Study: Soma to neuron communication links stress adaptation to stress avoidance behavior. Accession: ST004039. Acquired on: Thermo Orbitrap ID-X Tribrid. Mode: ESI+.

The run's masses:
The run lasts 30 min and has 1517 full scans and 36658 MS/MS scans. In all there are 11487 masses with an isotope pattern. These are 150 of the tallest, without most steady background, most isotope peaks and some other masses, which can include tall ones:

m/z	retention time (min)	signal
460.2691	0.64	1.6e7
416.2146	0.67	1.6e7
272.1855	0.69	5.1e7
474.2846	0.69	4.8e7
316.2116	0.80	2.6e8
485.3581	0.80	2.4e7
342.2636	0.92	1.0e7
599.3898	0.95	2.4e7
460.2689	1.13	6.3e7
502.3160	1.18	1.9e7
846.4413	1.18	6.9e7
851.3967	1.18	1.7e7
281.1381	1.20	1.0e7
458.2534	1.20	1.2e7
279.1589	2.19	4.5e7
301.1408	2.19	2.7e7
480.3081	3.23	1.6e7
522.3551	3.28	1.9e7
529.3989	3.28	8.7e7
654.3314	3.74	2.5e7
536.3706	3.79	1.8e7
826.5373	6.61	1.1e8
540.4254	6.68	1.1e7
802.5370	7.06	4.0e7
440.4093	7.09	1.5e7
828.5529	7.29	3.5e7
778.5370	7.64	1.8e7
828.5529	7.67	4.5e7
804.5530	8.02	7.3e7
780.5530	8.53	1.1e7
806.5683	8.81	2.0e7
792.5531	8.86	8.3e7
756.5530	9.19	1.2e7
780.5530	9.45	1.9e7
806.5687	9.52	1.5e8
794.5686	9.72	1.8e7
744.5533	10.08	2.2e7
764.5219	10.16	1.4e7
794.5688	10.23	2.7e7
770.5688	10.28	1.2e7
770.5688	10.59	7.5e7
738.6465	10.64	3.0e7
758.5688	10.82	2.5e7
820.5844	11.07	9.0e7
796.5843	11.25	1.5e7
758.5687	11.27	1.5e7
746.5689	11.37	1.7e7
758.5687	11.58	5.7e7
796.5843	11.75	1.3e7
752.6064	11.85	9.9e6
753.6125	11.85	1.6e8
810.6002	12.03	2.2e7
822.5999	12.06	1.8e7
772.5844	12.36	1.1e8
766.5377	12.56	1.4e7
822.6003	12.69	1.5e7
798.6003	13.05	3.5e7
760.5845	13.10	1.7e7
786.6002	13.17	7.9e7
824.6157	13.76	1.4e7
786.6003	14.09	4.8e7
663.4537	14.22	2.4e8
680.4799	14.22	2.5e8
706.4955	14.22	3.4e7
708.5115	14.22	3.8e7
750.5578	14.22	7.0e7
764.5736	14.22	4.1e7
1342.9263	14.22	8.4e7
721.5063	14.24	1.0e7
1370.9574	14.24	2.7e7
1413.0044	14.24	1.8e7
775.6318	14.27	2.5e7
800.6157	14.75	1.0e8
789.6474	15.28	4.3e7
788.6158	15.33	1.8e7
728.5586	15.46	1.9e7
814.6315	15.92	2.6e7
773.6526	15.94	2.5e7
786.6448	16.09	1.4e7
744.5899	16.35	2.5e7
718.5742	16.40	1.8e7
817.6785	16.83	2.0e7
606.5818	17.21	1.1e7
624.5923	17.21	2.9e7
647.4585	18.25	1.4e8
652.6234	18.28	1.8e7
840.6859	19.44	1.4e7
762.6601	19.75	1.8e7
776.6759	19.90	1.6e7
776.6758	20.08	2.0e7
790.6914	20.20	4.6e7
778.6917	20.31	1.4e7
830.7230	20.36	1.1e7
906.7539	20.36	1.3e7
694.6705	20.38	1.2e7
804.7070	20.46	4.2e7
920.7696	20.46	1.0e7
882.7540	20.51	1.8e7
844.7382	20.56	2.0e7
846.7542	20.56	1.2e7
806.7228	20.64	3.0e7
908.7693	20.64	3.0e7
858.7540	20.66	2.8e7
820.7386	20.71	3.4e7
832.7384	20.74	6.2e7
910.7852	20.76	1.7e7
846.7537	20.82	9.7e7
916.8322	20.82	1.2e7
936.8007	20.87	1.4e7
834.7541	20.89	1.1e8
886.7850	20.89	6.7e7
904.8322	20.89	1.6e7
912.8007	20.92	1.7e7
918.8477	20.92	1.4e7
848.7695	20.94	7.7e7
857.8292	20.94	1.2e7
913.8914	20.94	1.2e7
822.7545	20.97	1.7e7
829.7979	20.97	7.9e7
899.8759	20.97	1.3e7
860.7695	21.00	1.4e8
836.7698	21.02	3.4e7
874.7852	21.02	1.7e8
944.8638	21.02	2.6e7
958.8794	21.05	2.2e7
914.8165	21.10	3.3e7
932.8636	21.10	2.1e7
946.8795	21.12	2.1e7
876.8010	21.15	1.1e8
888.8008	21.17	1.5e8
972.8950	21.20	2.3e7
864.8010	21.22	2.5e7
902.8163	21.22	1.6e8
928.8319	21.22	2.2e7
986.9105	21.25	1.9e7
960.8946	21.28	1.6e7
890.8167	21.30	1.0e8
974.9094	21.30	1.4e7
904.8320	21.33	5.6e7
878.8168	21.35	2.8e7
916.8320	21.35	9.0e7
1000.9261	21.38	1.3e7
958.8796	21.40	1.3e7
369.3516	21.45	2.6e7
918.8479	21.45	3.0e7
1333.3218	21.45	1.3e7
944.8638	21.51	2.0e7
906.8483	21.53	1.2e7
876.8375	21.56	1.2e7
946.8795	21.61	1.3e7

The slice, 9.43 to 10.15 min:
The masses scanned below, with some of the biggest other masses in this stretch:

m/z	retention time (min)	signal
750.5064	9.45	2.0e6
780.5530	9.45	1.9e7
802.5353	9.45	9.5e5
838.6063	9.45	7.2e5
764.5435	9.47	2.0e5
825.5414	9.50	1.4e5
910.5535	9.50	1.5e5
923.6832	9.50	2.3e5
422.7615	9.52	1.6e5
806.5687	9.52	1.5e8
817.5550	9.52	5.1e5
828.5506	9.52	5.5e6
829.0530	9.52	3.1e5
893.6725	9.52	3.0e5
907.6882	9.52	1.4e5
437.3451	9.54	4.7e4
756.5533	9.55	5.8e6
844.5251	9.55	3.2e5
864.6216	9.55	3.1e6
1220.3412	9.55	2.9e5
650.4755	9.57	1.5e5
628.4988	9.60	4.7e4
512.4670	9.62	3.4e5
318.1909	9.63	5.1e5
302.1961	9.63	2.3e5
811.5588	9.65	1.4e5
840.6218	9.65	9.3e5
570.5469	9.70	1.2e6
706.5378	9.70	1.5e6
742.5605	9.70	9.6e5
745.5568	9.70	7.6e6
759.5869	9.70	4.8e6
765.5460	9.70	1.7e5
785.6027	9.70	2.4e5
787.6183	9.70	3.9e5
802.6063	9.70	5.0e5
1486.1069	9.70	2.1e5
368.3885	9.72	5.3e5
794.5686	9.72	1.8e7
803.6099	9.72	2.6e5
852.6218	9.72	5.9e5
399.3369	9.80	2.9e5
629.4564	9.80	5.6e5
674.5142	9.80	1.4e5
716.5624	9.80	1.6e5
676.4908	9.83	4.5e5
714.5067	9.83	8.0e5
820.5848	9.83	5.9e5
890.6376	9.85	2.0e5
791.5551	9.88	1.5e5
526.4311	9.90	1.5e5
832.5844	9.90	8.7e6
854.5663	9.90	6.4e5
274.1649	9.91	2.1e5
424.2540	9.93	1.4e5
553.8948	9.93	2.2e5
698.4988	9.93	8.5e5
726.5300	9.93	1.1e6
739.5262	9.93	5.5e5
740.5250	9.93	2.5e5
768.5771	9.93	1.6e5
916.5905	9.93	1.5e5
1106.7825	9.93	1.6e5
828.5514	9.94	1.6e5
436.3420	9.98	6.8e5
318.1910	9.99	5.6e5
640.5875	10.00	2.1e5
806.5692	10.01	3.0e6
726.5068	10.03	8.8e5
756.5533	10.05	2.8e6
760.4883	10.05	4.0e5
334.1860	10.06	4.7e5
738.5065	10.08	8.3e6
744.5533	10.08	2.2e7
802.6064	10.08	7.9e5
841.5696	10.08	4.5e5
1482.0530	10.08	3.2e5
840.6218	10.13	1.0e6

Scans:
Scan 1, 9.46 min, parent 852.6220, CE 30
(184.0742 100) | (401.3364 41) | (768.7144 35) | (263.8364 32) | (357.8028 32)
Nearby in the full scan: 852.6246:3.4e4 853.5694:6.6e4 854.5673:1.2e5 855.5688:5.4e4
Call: Best ion formula, uncertain: C47H87N3O8P+. Another ion of the same compound would help confirm this.

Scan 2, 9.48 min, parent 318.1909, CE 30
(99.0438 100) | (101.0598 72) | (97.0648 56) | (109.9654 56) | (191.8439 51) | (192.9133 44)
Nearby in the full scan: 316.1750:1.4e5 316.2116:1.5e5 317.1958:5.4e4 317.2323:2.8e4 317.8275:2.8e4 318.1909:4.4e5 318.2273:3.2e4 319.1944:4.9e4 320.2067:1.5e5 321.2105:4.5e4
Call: Ion formula C15H28NO6+; adduct and structure open. This scan alone may not settle the call. Confidence 0.92.

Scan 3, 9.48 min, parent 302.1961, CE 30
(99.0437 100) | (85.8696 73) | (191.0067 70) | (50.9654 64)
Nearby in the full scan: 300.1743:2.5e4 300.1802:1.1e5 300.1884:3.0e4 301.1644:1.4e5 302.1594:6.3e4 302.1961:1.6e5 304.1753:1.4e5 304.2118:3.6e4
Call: Best ion formula, uncertain: C15H28NO5+. Some main peaks are unassigned, so the spectrum may be mixed.

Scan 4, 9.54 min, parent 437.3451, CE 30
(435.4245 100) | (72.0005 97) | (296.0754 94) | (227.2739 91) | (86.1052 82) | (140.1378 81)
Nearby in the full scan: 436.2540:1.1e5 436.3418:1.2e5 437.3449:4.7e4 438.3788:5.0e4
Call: Best ion formula, uncertain: C26H46NO4+. What was isolated is the M+1 isotope of that ion.

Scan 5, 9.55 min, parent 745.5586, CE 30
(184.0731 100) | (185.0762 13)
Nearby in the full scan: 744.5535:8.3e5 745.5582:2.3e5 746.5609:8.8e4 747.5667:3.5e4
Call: Best ion formula, uncertain: C41H79NO8P+.

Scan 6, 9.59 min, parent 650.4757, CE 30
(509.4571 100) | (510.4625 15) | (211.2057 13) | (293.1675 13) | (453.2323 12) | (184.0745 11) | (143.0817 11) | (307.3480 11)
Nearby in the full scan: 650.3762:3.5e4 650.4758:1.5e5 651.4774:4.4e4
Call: Ion formula C34H69NO8P+; adduct and structure open. Confidence 1.00.

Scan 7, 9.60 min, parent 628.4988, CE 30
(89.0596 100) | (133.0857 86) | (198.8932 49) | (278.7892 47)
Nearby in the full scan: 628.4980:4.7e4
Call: Likely formula C32H66O10 ([M+NH4]+, ion C32H70NO10+). Confidence 0.72.
Candidates for C32H66O10 [M+NH4]+, with the chance of each: CCCCCCCCCCCCCCOCCOCCOCCOCCOCCOCCOCCOCCOCCO 0.26; CCCCCCCCOCCOCCOCCOCCOCCOCCOCCOCCOCCOCCCCCC 0.06; CCCCCCCOCCOCCOCCOCCOCCOCCOCCOCCOCCOCCCCCCC 0.05; none of these 0.63

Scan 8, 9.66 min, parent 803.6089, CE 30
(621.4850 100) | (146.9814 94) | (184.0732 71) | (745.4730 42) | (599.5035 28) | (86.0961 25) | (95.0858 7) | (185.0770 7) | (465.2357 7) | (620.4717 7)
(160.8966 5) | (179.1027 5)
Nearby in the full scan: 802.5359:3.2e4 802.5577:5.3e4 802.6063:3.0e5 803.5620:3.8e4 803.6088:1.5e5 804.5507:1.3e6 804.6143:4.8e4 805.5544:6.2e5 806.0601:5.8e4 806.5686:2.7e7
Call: Fragments with one fitting formula: 95.0858 C7H11+, 86.0961 C5H12N+. No formula scored well. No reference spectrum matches.

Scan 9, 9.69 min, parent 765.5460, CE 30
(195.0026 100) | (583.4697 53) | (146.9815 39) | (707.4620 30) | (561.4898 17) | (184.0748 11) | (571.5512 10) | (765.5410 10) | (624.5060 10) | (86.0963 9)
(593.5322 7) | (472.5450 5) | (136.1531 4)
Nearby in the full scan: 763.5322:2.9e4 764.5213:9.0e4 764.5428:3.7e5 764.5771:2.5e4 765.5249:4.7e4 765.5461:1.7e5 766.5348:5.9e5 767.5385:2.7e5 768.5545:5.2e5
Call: Best ion formula, uncertain: C40H79NO10P+. What was isolated is the M+1 isotope of that ion.

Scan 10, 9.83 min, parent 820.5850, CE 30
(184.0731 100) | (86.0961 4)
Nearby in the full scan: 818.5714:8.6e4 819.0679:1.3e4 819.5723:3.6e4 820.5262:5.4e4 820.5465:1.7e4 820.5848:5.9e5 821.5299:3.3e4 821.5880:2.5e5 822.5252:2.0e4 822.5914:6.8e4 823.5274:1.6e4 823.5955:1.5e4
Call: Ion formula C47H83NO8P+; adduct and structure open. Confidence 0.99.

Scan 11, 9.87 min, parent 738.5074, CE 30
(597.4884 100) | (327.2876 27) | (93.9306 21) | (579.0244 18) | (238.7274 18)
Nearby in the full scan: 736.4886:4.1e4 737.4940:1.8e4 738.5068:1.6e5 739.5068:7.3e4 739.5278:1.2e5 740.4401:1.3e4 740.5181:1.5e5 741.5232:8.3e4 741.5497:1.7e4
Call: [M+H]+ of PE 36:5, C41H72NO8P (rule-based lipid annotation). Only the total of carbons and double bonds is known.

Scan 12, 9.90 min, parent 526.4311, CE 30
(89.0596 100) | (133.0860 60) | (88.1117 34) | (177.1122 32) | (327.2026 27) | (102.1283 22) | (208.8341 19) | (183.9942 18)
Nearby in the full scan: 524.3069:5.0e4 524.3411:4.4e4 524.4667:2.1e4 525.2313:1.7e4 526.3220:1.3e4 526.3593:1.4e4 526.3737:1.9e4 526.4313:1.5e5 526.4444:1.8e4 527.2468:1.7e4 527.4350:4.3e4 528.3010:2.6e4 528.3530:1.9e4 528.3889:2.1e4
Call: Ion formula C27H60NO8+; adduct and structure open. Confidence 0.94.

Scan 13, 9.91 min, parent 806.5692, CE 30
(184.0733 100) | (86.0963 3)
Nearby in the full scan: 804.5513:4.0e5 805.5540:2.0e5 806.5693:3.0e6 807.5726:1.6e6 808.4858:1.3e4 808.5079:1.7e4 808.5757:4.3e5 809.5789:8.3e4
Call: Lipid PC 38:6 (C46H80NO8P, [M+H]+); chains and positions are not fixed. Confidence 0.96.

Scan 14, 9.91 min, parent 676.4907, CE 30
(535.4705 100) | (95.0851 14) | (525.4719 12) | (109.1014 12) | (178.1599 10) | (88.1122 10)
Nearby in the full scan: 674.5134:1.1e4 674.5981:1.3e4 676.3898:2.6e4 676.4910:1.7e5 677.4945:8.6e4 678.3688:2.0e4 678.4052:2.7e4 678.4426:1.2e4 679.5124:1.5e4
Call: Level 3: PE 31:1 | C36H70NO8P | [M+H]+. Only the total of carbons and double bonds is known.

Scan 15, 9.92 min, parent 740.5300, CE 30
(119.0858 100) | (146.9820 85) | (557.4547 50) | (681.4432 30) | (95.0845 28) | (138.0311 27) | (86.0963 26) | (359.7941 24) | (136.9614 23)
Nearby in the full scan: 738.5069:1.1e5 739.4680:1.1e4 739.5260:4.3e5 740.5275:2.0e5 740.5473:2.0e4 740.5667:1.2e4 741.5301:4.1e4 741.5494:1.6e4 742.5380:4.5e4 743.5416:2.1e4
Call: Fragments with one fitting formula: 119.0858 C9H11+, 86.0963 C5H12N+. No formula scored well. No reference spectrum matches.

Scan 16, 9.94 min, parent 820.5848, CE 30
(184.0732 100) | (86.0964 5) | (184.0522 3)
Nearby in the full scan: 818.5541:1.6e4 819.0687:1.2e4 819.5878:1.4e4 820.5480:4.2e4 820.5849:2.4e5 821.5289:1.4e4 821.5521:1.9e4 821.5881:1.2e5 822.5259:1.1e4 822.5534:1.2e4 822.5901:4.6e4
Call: Ion formula C47H83NO8P+; adduct and structure open. Confidence 0.99. Likely class: Glycerophospholipids.

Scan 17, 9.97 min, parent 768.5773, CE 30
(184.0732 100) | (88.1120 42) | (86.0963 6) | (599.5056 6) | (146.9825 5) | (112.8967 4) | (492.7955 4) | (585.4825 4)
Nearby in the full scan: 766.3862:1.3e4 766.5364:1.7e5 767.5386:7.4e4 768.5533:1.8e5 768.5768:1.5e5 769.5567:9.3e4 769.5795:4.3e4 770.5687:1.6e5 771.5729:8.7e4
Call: Fragments with one fitting formula: 88.1120 C5H14N+, 86.0963 C5H12N+. No formula scored well. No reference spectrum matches. The spectrum may be mixed.

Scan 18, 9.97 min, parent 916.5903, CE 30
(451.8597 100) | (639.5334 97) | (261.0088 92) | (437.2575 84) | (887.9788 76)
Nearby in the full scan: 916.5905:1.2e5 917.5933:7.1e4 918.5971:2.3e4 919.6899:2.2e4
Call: PI 39:5, C48H83O13P, [M+NH4]+; phosphatidylinositol by its class-specific fragments. Sum composition; the individual chains are not resolved.

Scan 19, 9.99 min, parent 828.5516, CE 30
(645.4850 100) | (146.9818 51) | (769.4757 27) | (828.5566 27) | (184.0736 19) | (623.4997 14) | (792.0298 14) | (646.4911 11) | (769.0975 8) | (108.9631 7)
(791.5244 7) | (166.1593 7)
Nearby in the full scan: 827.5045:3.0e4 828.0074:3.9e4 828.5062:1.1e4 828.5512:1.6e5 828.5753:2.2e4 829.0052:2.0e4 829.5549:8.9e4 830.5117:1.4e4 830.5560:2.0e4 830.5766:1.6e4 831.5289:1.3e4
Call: Likely formula C46H80NO8P ([M+Na]+, ion C46H80NNaO8P+). Confidence 0.95.

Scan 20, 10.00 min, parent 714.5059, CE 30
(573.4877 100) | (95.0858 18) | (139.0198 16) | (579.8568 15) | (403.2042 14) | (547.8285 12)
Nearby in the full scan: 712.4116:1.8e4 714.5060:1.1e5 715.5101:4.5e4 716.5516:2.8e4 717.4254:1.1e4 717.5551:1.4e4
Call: phosphatidylethanolamine; PE 34:3; C39H72NO8P; [M+H]+. Sum composition; the individual chains are not resolved.

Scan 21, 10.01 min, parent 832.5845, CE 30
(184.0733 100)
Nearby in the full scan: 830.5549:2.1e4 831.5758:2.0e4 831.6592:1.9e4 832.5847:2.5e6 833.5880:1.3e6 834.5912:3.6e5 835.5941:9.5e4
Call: Likely formula C48H82NO8P ([M+H]+, ion C48H83NO8P+). Confidence 0.99.

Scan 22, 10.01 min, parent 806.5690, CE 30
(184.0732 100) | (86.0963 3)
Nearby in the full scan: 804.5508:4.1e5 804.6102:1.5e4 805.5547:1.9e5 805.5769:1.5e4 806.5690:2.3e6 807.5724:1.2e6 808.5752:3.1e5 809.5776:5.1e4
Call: Lipid PC 38:6 (C46H80NO8P, [M+H]+); chains and positions are not fixed. Confidence 0.96.

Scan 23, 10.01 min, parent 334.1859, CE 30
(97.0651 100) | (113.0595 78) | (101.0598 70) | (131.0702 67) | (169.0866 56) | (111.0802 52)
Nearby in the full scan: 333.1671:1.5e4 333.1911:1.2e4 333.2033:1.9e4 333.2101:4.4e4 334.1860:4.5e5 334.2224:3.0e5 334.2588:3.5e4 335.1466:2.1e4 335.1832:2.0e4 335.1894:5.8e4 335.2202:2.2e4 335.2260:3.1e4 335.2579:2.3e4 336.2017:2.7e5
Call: Ion formula C15H28NO7+; adduct and structure open. Confidence 0.97.

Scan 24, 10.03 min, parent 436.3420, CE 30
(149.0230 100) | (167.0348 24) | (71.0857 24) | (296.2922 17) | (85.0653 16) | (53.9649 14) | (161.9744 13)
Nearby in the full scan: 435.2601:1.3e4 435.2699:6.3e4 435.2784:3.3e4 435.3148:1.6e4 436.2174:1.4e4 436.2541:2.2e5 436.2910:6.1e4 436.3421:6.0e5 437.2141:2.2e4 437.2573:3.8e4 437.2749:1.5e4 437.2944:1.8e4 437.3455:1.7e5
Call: Likely formula C26H42O4 ([M+NH4]+, ion C26H46NO4+). Confidence 0.90.
Candidates for C26H42O4 [M+NH4]+, with the chance of each: Dinonyl phthalate, CCCCCCCCCOC(=O)c1ccccc1C(=O)OCCCCCCCCC 0.11; Octyl decyl phthalate, CCCCCCCCCCOC(=O)c1ccccc1C(=O)OCCCCCCCC 0.05; 1-O-heptyl 2-O-undecyl benzene-1,2-dicarboxylate, CCCCCCCCCCCOC(=O)c1ccccc1C(=O)OCCCCCCC 0.04; bis(2-ethylheptyl) benzene-1,2-dicarboxylate, CCCCCC(CC)COC(=O)c1ccccc1C(=O)OCC(CC)CCCCC 0.03; none of these 0.77

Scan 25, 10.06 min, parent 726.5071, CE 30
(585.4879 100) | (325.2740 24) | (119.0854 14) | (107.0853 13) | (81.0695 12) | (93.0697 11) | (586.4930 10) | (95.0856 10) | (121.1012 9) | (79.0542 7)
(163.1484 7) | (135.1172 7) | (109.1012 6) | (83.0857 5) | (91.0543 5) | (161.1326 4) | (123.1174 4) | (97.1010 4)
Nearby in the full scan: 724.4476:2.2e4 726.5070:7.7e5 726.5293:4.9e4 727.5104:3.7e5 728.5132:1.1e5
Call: Fragments are those of a phosphatidylethanolamine. Mass fits PE 35:4, C40H72NO8P, as [M+H]+. Sum composition; the individual chains are not resolved.

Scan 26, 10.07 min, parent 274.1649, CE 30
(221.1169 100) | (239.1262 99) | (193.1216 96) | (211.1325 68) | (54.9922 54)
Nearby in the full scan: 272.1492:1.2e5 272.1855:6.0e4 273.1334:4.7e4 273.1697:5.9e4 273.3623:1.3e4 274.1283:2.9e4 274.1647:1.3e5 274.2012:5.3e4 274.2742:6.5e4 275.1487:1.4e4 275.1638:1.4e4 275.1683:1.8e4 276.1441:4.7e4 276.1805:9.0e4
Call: Ion formula C13H24NO5+; adduct and structure open. Confidence 0.98.

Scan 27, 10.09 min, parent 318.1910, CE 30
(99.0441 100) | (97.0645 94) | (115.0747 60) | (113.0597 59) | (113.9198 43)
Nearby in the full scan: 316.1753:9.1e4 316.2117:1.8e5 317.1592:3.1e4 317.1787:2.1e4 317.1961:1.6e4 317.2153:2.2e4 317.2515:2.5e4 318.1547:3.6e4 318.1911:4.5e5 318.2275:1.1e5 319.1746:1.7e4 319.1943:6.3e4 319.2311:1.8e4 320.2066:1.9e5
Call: Ion formula C15H28NO6+; adduct and structure open. Confidence 0.95.

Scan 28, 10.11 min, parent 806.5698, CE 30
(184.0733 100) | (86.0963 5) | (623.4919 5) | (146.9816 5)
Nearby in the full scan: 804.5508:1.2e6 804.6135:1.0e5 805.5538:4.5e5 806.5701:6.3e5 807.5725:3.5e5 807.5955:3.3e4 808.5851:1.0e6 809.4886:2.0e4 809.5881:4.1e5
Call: Likely formula C46H80NO8P ([M+H]+, ion C46H81NO8P+). Confidence 0.93. Likely class: Glycerophospholipids.

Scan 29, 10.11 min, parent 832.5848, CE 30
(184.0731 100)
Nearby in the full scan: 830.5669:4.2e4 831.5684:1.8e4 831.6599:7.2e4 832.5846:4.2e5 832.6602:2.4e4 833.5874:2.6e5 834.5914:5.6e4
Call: [M+H]+ of PC 40:7, C48H82NO8P (rule-based lipid annotation).

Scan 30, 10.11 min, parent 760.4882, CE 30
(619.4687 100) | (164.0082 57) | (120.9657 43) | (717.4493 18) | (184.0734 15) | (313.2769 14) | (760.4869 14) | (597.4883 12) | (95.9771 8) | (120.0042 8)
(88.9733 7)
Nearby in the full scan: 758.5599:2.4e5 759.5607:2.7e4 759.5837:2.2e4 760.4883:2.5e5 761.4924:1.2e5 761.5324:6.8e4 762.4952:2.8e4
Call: This mass peaks at the same time as that of scan 11, and together they fit one molecule, C41H72NO8P, as [M+H]+ there and [M+Na]+ here. The ion is then C41H72NNaO8P+.

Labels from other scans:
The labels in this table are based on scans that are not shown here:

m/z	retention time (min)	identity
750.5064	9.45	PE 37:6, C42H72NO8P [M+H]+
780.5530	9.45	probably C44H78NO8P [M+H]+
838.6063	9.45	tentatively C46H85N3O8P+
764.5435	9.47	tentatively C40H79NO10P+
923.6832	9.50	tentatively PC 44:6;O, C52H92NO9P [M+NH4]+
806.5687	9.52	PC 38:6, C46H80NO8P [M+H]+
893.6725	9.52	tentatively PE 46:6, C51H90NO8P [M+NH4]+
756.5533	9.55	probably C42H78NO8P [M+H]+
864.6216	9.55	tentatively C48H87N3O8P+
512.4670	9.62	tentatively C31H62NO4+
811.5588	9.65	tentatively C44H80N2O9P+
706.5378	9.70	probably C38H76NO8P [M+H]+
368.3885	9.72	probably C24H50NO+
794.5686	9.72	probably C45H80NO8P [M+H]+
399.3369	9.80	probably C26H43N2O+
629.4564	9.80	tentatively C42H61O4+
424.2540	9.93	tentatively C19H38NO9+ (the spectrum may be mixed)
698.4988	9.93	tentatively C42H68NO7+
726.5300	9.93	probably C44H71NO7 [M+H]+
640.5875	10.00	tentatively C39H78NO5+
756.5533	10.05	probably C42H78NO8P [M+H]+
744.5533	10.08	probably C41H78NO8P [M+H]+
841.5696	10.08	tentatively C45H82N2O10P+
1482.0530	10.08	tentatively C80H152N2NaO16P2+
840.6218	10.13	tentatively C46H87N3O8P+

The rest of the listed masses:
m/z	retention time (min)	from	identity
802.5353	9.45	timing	probably [M+Na]+ of the molecule that gives 780.5530 (C44H78NO8P)
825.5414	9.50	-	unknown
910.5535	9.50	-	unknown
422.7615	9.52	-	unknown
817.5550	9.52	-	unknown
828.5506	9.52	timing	probably [M+Na]+ of the molecule that gives 806.5687 (PC 38:6)
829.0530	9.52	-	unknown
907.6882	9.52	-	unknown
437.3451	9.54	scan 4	perhaps an isotope peak of C26H46NO4+
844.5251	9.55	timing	probably [M+K]+ of the molecule that gives 806.5687 (PC 38:6)
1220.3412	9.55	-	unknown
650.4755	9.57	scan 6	C34H69NO8P+
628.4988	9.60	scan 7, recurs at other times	probably C32H66O10 [M+NH4]+ (perhaps background, or a peak's tail)
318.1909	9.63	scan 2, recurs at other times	probably C15H28NO6+ (perhaps background, or a peak's tail)
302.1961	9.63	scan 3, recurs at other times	tentatively C15H28NO5+ (the spectrum may be mixed) (perhaps background, or a peak's tail)
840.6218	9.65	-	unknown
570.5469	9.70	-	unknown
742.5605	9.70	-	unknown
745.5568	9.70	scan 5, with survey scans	probably an isotope peak of 744.5532
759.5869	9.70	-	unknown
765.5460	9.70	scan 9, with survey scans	probably an isotope peak of 764.5426
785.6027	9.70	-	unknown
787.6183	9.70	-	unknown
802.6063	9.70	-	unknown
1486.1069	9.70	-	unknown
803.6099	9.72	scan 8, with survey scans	probably an isotope peak of 802.6063
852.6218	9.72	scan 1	tentatively C47H87N3O8P+
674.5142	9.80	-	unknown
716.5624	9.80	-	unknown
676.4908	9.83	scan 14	PE 31:1, C36H70NO8P [M+H]+
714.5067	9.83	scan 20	PE 34:3, C39H72NO8P [M+H]+
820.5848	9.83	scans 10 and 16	C47H83NO8P+
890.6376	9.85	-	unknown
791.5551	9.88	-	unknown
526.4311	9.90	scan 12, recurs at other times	C27H60NO8+ (perhaps background, or a peak's tail)
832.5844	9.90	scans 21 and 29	PC 40:7, C48H82NO8P [M+H]+
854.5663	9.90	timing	probably [M+Na]+ of the molecule that gives 832.5844 (PC 40:7)
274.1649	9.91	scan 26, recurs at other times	C13H24NO5+ (perhaps background, or a peak's tail)
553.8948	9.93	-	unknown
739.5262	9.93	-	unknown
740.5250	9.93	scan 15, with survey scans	probably an isotope peak of 739.5262
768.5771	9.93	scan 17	unknown
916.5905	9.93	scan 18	PI 39:5, C48H83O13P [M+NH4]+
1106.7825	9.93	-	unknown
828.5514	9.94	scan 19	probably C46H80NO8P [M+Na]+
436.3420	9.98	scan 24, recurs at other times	probably C26H42O4 [M+NH4]+ (perhaps background, or a peak's tail)
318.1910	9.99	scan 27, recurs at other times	C15H28NO6+ (perhaps background, or a peak's tail)
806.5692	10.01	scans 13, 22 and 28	PC 38:6, C46H80NO8P [M+H]+
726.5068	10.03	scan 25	PE 35:4, C40H72NO8P [M+H]+
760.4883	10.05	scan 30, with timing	probably [M+Na]+ of the molecule that gives 738.5065 (PE 36:5)
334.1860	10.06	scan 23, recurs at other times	C15H28NO7+ (perhaps background, or a peak's tail)
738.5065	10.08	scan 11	PE 36:5, C41H72NO8P [M+H]+
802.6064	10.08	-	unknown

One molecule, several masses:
- At 9.45 min, 2 masses probably come from one molecule, C44H78NO8P: 780.5530 [M+H]+ and 802.5353 [M+Na]+.
- At 9.52 min, 3 masses probably come from one molecule, PC 38:6 (C46H80NO8P): 806.5687 [M+H]+, 828.5506 [M+Na]+ and 844.5251 [M+K]+.
- At 9.90 min, 2 masses probably come from one molecule, PC 40:7 (C48H82NO8P): 832.5844 [M+H]+ and 854.5663 [M+Na]+.
- At 10.08 min, 2 masses probably come from one molecule, PE 36:5 (C41H72NO8P): 738.5065 [M+H]+ and 760.4883 [M+Na]+.